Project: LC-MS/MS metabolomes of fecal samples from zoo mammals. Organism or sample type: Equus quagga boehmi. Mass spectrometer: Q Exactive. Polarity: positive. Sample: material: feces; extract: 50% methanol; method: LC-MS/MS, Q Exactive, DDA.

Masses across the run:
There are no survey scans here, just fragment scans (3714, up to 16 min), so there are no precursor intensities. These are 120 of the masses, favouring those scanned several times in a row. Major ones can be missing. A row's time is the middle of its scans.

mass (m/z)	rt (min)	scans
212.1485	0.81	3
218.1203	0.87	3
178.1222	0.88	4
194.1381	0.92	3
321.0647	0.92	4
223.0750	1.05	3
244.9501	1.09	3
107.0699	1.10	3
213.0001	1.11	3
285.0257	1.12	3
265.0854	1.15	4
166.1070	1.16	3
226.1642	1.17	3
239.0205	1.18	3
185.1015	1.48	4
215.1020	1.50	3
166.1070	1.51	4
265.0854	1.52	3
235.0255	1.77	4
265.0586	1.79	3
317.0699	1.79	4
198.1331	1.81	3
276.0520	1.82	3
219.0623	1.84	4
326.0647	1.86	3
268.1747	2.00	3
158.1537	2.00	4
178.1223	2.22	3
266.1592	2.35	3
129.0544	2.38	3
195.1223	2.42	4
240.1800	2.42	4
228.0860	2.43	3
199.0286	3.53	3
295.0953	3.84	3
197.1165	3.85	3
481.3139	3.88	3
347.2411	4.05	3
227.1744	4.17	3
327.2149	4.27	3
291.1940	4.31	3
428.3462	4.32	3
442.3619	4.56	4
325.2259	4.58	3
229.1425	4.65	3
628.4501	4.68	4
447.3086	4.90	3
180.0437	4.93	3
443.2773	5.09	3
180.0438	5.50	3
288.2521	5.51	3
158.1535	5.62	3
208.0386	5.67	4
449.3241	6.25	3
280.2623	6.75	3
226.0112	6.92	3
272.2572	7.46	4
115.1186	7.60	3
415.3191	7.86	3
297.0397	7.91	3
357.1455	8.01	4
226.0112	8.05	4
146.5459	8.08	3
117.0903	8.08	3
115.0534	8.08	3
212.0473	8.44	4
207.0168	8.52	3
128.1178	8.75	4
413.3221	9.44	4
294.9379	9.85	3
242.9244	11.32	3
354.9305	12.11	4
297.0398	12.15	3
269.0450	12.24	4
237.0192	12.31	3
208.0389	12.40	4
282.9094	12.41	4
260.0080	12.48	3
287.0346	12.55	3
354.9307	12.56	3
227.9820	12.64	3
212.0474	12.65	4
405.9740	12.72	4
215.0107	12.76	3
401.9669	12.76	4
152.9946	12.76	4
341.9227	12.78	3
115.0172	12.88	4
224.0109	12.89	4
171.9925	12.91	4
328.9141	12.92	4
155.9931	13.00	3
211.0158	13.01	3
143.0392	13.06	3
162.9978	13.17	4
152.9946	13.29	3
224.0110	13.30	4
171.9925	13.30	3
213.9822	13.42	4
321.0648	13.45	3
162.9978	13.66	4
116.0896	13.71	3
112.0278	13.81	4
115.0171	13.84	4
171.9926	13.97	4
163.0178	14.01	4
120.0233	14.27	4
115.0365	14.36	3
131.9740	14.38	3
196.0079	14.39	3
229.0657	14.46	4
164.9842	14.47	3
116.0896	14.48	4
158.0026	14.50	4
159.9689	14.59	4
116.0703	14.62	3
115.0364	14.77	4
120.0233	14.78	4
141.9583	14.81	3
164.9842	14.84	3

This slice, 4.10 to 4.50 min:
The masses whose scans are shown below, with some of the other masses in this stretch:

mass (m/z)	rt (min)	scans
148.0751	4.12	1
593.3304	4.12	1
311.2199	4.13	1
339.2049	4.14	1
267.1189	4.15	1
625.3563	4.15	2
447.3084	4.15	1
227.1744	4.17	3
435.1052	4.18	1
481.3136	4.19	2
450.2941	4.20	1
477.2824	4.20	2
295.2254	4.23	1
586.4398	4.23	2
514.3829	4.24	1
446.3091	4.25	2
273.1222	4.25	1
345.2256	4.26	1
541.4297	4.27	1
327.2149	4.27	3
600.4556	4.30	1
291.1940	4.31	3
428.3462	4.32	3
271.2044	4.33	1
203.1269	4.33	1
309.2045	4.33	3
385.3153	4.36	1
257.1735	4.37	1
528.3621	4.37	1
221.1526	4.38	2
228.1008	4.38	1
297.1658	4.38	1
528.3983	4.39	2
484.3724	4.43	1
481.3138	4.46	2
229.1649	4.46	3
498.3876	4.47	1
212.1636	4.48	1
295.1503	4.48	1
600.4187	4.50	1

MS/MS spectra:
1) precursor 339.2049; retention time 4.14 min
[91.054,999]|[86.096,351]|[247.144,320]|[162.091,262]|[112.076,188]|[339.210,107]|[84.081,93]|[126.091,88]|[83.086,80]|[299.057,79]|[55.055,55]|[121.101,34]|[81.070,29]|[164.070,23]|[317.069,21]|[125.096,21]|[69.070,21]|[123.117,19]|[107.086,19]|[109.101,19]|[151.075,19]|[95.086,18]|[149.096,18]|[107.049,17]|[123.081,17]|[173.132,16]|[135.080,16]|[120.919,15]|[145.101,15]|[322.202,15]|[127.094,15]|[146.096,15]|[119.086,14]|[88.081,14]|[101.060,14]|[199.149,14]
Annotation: Ion formula C21H27N2O2+; adduct and structure open. Confidence 1.00.
Assigned peaks:
  m/z 55.055 C4H7+
  m/z 83.086 C6H11+
  m/z 84.081 C5H10N+
  m/z 86.096 C5H12N+
  m/z 91.054 C7H7+
  m/z 112.076 C6H10NO+
  m/z 126.091 C7H12NO+
  m/z 162.091 C10H12NO+
  m/z 247.144 C14H19N2O2+ loss of C7H8
  m/z 339.210 precursor

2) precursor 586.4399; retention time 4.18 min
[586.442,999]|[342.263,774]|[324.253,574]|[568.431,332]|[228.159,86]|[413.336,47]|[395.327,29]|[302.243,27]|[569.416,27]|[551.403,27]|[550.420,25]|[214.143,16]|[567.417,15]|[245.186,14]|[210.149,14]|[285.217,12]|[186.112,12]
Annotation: Best formula C31H59N3O7 as [M+H]+; not identified further.
Assigned peaks:
  m/z 228.159 C12H22NO3+
  m/z 324.253 C19H34NO3+
  m/z 342.263 C19H36NO4+
  m/z 413.336 C23H45N2O4+
  m/z 568.431 C31H58N3O6+ loss of H2O
  m/z 586.442 precursor

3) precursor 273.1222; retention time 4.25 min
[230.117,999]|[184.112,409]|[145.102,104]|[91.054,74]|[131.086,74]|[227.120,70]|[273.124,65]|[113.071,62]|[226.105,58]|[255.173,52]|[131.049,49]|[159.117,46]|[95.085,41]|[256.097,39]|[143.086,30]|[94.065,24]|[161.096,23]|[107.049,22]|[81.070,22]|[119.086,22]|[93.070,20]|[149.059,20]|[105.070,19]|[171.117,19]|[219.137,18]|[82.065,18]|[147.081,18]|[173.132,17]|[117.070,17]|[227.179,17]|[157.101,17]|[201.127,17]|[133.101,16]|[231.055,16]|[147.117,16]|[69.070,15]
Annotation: Ion C15H17N2O3+, likely [M+H]+ of C15H16N2O3; structure open. Confidence 0.95.
Assigned peaks:
  m/z 91.054 C7H7+
  m/z 95.085 C7H11+
  m/z 113.071 C5H9N2O+
  m/z 131.049 C9H7O+
  m/z 131.086 C10H11+
  m/z 145.102 C11H13+
  m/z 159.117 C12H15+
  m/z 184.112 C13H14N+ loss of C2H3NO3
  m/z 230.117 C14H16NO2+ loss of HNCO
  m/z 273.124 precursor

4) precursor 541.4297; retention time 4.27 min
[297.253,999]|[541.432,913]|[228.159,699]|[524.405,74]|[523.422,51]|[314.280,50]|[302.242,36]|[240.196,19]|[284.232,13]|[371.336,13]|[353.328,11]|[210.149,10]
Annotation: Ion C29H57N4O5+, likely [M+H]+ of C29H56N4O5; structure open. Confidence 0.94. Likely class: Fatty Acyls.
Assigned peaks:
  m/z 228.159 C12H22NO3+
  m/z 297.253 C17H33N2O2+
  m/z 314.280 C17H36N3O2+
  m/z 523.422 C29H55N4O4+ loss of H2O
  m/z 524.405 C29H54N3O5+ loss of NH3
  m/z 541.432 precursor

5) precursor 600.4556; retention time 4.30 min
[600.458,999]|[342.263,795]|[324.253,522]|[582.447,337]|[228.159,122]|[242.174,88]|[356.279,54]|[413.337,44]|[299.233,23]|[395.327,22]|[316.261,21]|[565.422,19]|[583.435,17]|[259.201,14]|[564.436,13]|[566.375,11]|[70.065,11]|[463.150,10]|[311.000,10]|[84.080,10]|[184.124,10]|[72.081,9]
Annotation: Formula only (level 4): C32H61N3O7, [M+H]+.
Assigned peaks:
  m/z 228.159 C12H22NO3+
  m/z 242.174 C13H24NO3+
  m/z 324.253 C19H34NO3+
  m/z 342.263 C19H36NO4+
  m/z 356.279 C20H38NO4+
  m/z 413.337 C23H45N2O4+
  m/z 582.447 C32H60N3O6+ loss of H2O
  m/z 600.458 precursor

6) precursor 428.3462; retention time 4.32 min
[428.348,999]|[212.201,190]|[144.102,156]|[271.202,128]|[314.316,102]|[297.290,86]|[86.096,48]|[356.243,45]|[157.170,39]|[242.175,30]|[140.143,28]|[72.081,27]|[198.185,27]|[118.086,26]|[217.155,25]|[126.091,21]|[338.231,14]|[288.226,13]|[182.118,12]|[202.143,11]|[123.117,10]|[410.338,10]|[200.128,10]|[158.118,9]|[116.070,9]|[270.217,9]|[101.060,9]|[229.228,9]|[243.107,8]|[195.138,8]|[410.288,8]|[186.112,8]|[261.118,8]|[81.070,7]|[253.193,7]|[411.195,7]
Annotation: Ion C23H46N3O4+, likely [M+H]+ of C23H45N3O4; structure open. Confidence 0.87.
Assigned peaks:
  m/z 72.081 C4H10N+
  m/z 86.096 C5H12N+
  m/z 101.060 C5H9O2+
  m/z 116.070 C5H10NO2+
  m/z 118.086 C5H12NO2+
  m/z 123.117 C9H15+
  m/z 126.091 C7H12NO+
  m/z 140.143 C9H18N+
  m/z 144.102 C7H14NO2+
  m/z 157.170 C9H21N2+
  m/z 158.118 C8H16NO2+
  m/z 182.118 C10H16NO2+
  m/z 186.112 C9H16NO3+
  m/z 195.138 C12H19O2+
  m/z 198.185 C12H24NO+
  m/z 200.128 C10H18NO3+
  m/z 202.143 C10H20NO3+
  m/z 212.201 C13H26NO+
  m/z 217.155 C10H21N2O3+
  m/z 229.228 C13H29N2O+
  m/z 242.175 C13H24NO3+
  m/z 270.217 C14H28N3O2+
  m/z 271.202 C14H27N2O3+
  m/z 297.290 C18H37N2O+
  m/z 314.316 C18H40N3O+
  m/z 410.338 C23H44N3O3+ loss of H2O
  m/z 428.348 precursor
Ranked candidates for C23H45N3O4 [M+H]+:
  CCCCCCCCC(=O)NCCCCNCCCCCNC(=O)CCCC(=O)O (in silico): 19%
  other: 81%

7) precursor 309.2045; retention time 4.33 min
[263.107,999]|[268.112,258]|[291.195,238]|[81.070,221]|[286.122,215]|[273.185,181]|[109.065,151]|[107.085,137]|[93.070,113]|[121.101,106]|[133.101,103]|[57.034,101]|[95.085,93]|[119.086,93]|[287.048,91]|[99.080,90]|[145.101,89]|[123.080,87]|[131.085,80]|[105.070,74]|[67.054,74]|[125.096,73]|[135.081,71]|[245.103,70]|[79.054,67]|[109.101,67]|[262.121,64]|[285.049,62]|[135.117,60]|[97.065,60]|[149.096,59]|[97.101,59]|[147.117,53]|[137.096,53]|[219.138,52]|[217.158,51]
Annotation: Ion formula C18H29O4+; adduct and structure open.

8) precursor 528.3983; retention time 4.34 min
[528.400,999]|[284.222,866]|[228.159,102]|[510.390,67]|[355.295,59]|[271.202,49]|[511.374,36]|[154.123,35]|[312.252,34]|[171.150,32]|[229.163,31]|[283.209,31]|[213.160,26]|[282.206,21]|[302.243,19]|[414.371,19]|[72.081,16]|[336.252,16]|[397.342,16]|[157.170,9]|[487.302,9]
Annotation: Ion C28H54N3O6+, likely [M+H]+ of C28H53N3O6; structure open. Confidence 0.85.
Assigned peaks:
  m/z 154.123 C9H16NO+
  m/z 228.159 C12H22NO3+
  m/z 271.202 C14H27N2O3+
  m/z 284.222 C16H30NO3+
  m/z 355.295 C20H39N2O3+
  m/z 510.390 C28H52N3O5+ loss of H2O
  m/z 511.374 C28H51N2O6+ loss of NH3
  m/z 528.400 precursor

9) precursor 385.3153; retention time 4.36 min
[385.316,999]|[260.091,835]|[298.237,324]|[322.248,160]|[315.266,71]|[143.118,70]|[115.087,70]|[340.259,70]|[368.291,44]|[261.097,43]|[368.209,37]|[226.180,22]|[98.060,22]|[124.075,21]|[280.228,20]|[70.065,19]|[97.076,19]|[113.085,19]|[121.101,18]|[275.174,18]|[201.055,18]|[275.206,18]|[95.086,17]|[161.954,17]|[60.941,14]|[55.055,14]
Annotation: Ion formula probably C20H41N4O3+.

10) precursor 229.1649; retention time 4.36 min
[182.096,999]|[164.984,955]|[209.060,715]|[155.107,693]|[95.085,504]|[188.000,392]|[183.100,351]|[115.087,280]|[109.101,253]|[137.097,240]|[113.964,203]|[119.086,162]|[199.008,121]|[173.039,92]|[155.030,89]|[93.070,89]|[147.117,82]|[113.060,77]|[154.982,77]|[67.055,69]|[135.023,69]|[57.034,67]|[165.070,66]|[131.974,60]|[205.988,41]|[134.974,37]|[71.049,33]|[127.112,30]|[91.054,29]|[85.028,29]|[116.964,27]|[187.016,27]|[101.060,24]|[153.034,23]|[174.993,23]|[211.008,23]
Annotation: Ion formula C10H21N4O2+; adduct and structure open. This scan alone may not settle the call.

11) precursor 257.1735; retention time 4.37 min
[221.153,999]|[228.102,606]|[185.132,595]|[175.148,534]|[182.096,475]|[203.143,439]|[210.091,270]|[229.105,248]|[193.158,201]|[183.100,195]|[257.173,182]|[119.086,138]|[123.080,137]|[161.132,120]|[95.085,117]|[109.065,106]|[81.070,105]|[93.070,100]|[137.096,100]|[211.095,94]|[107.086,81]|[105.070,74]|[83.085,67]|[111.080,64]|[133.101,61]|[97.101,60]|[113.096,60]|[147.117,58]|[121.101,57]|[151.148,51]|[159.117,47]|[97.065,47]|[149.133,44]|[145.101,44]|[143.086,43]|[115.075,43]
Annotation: Tentatively the lipid FA 14:2;O2 (C14H24O4, [M+H]+). Confidence 0.54.
Assigned peaks:
  m/z 81.070 C6H9+
  m/z 83.085 C6H11+
  m/z 93.070 C7H9+
  m/z 95.085 C7H11+
  m/z 97.065 C6H9O+
  m/z 97.101 C7H13+
  m/z 105.070 C8H9+
  m/z 107.086 C8H11+
  m/z 109.065 C7H9O+
  m/z 111.080 C7H11O+
  m/z 113.096 C7H13O+
  m/z 115.075 C6H11O2+
  m/z 119.086 C9H11+
  m/z 121.101 C9H13+
  m/z 123.080 C8H11O+
  m/z 133.101 C10H13+
  m/z 137.096 C9H13O+
  m/z 143.086 C11H11+
  m/z 145.101 C11H13+
  m/z 147.117 C11H15+
  m/z 149.133 C11H17+
  m/z 151.148 C11H19+
  m/z 159.117 C12H15+
  m/z 161.132 C12H17+
  m/z 175.148 C13H19+
  m/z 185.132 C14H17+
  m/z 193.158 C13H21O+ loss of CH2O2 + H2O
  m/z 203.143 C14H19O+ loss of 3 H2O
  m/z 221.153 C14H21O2+ loss of 2 H2O
  m/z 257.173 precursor

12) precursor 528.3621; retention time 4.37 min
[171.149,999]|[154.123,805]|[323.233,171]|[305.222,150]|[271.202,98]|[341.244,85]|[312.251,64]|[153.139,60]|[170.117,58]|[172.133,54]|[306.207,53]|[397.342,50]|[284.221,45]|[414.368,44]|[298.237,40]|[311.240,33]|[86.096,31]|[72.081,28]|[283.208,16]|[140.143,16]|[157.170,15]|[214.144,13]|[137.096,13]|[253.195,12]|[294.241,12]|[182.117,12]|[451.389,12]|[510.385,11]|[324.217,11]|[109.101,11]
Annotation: Low-mass fragments fit 171.149 C9H19N2O+, 170.117 C9H16NO2+, 154.123 C9H16NO+, 153.139 C9H17N2+. Ranked ion formulas (unconfirmed): C27H50N3O7+, score 0.40.

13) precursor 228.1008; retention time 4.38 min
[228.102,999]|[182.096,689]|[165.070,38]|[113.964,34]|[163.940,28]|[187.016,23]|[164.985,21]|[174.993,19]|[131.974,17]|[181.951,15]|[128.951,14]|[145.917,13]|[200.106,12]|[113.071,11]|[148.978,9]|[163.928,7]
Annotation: Ion formula probably C14H14NO2+. Confidence 0.65.
Assigned peaks:
  m/z 165.070 C13H9+ loss of CH5NO2
  m/z 182.096 C13H12N+ loss of CH2O2
  m/z 228.102 precursor

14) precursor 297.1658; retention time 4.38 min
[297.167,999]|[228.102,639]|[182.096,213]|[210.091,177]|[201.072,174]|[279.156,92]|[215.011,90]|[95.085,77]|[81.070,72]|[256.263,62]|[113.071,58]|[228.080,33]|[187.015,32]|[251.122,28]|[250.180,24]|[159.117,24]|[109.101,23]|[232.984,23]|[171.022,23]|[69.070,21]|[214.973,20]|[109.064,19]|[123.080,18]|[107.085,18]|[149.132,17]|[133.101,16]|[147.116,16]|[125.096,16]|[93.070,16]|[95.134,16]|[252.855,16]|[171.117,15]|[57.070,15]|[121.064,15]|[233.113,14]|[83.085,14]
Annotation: Ion formula C14H26NaO5+; adduct and structure open. Another ion of the same compound would help confirm this.

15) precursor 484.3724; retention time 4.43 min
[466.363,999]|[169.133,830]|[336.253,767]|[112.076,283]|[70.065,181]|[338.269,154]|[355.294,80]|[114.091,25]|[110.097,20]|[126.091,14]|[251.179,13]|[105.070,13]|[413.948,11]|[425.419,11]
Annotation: Formula only (level 4): C26H49N3O5, [M+H]+.
Assigned peaks:
  m/z 70.065 C4H8N+
  m/z 112.076 C6H10NO+
  m/z 169.133 C9H17N2O+
  m/z 336.253 C20H34NO3+
  m/z 338.269 C20H36NO3+
  m/z 355.294 C20H39N2O3+
  m/z 466.363 C26H48N3O4+ loss of H2O

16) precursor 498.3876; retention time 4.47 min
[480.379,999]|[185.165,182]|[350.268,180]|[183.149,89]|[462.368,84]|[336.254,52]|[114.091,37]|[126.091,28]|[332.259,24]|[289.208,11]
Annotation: Ion formula probably C27H52N3O5+. This scan alone may not settle the call. Confidence 0.82.
Assigned peaks:
  m/z 183.149 C10H19N2O+
  m/z 185.165 C10H21N2O+
  m/z 336.254 C20H34NO3+
  m/z 350.268 C21H36NO3+
  m/z 462.368 C27H48N3O3+ loss of 2 H2O
  m/z 480.379 C27H50N3O4+ loss of H2O

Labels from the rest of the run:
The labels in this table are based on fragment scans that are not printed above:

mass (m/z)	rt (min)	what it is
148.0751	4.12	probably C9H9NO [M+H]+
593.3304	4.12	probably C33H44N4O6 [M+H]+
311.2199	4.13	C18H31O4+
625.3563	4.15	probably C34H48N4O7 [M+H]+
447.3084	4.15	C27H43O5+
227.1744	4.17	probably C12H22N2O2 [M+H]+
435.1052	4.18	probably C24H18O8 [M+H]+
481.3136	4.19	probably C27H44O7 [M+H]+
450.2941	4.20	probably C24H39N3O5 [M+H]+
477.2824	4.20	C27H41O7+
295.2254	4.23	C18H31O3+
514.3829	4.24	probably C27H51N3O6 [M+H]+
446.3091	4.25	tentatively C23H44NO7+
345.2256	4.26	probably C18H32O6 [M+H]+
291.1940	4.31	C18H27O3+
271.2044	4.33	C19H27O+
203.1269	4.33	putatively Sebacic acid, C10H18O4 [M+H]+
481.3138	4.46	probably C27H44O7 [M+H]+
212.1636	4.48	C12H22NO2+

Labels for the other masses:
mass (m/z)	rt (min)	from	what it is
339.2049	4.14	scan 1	C21H27N2O2+
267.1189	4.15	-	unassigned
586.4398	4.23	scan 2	probably C31H59N3O7 [M+H]+
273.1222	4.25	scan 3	probably C15H16N2O3 [M+H]+
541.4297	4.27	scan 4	probably C29H56N4O5 [M+H]+
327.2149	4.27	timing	probably [M+H-H2O]+ of the molecule that gives 345.2256 (C18H32O6)
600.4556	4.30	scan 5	probably C32H61N3O7 [M+H]+
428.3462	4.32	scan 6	probably C23H45N3O4 [M+H]+
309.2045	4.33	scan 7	probably C18H29O4+
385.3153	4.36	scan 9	tentatively C20H41N4O3+
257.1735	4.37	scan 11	tentatively FA 14:2;O2, C14H24O4 [M+H]+
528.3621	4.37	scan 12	unassigned
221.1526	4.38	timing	probably [M+H-2H2O]+ of the molecule that gives 257.1735 (tentatively FA 14:2;O2)
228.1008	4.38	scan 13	tentatively C14H14NO2+
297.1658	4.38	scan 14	probably C14H26NaO5+
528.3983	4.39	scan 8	probably C28H53N3O6 [M+H]+
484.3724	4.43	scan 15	probably C26H49N3O5 [M+H]+
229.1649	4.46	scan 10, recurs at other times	probably C10H21N4O2+ (perhaps background, or a peak's tail)
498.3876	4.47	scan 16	tentatively C27H52N3O5+
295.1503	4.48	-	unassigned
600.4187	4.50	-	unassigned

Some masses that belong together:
- At 4.26 min, 2 masses probably come from one molecule, C18H32O6: 345.2256 [M+H]+ and 327.2149 [M+H-H2O]+.
- At 4.37 min, 2 masses probably come from one molecule, tentatively FA 14:2;O2 (C14H24O4): 257.1735 [M+H]+ and 221.1526 [M+H-2H2O]+.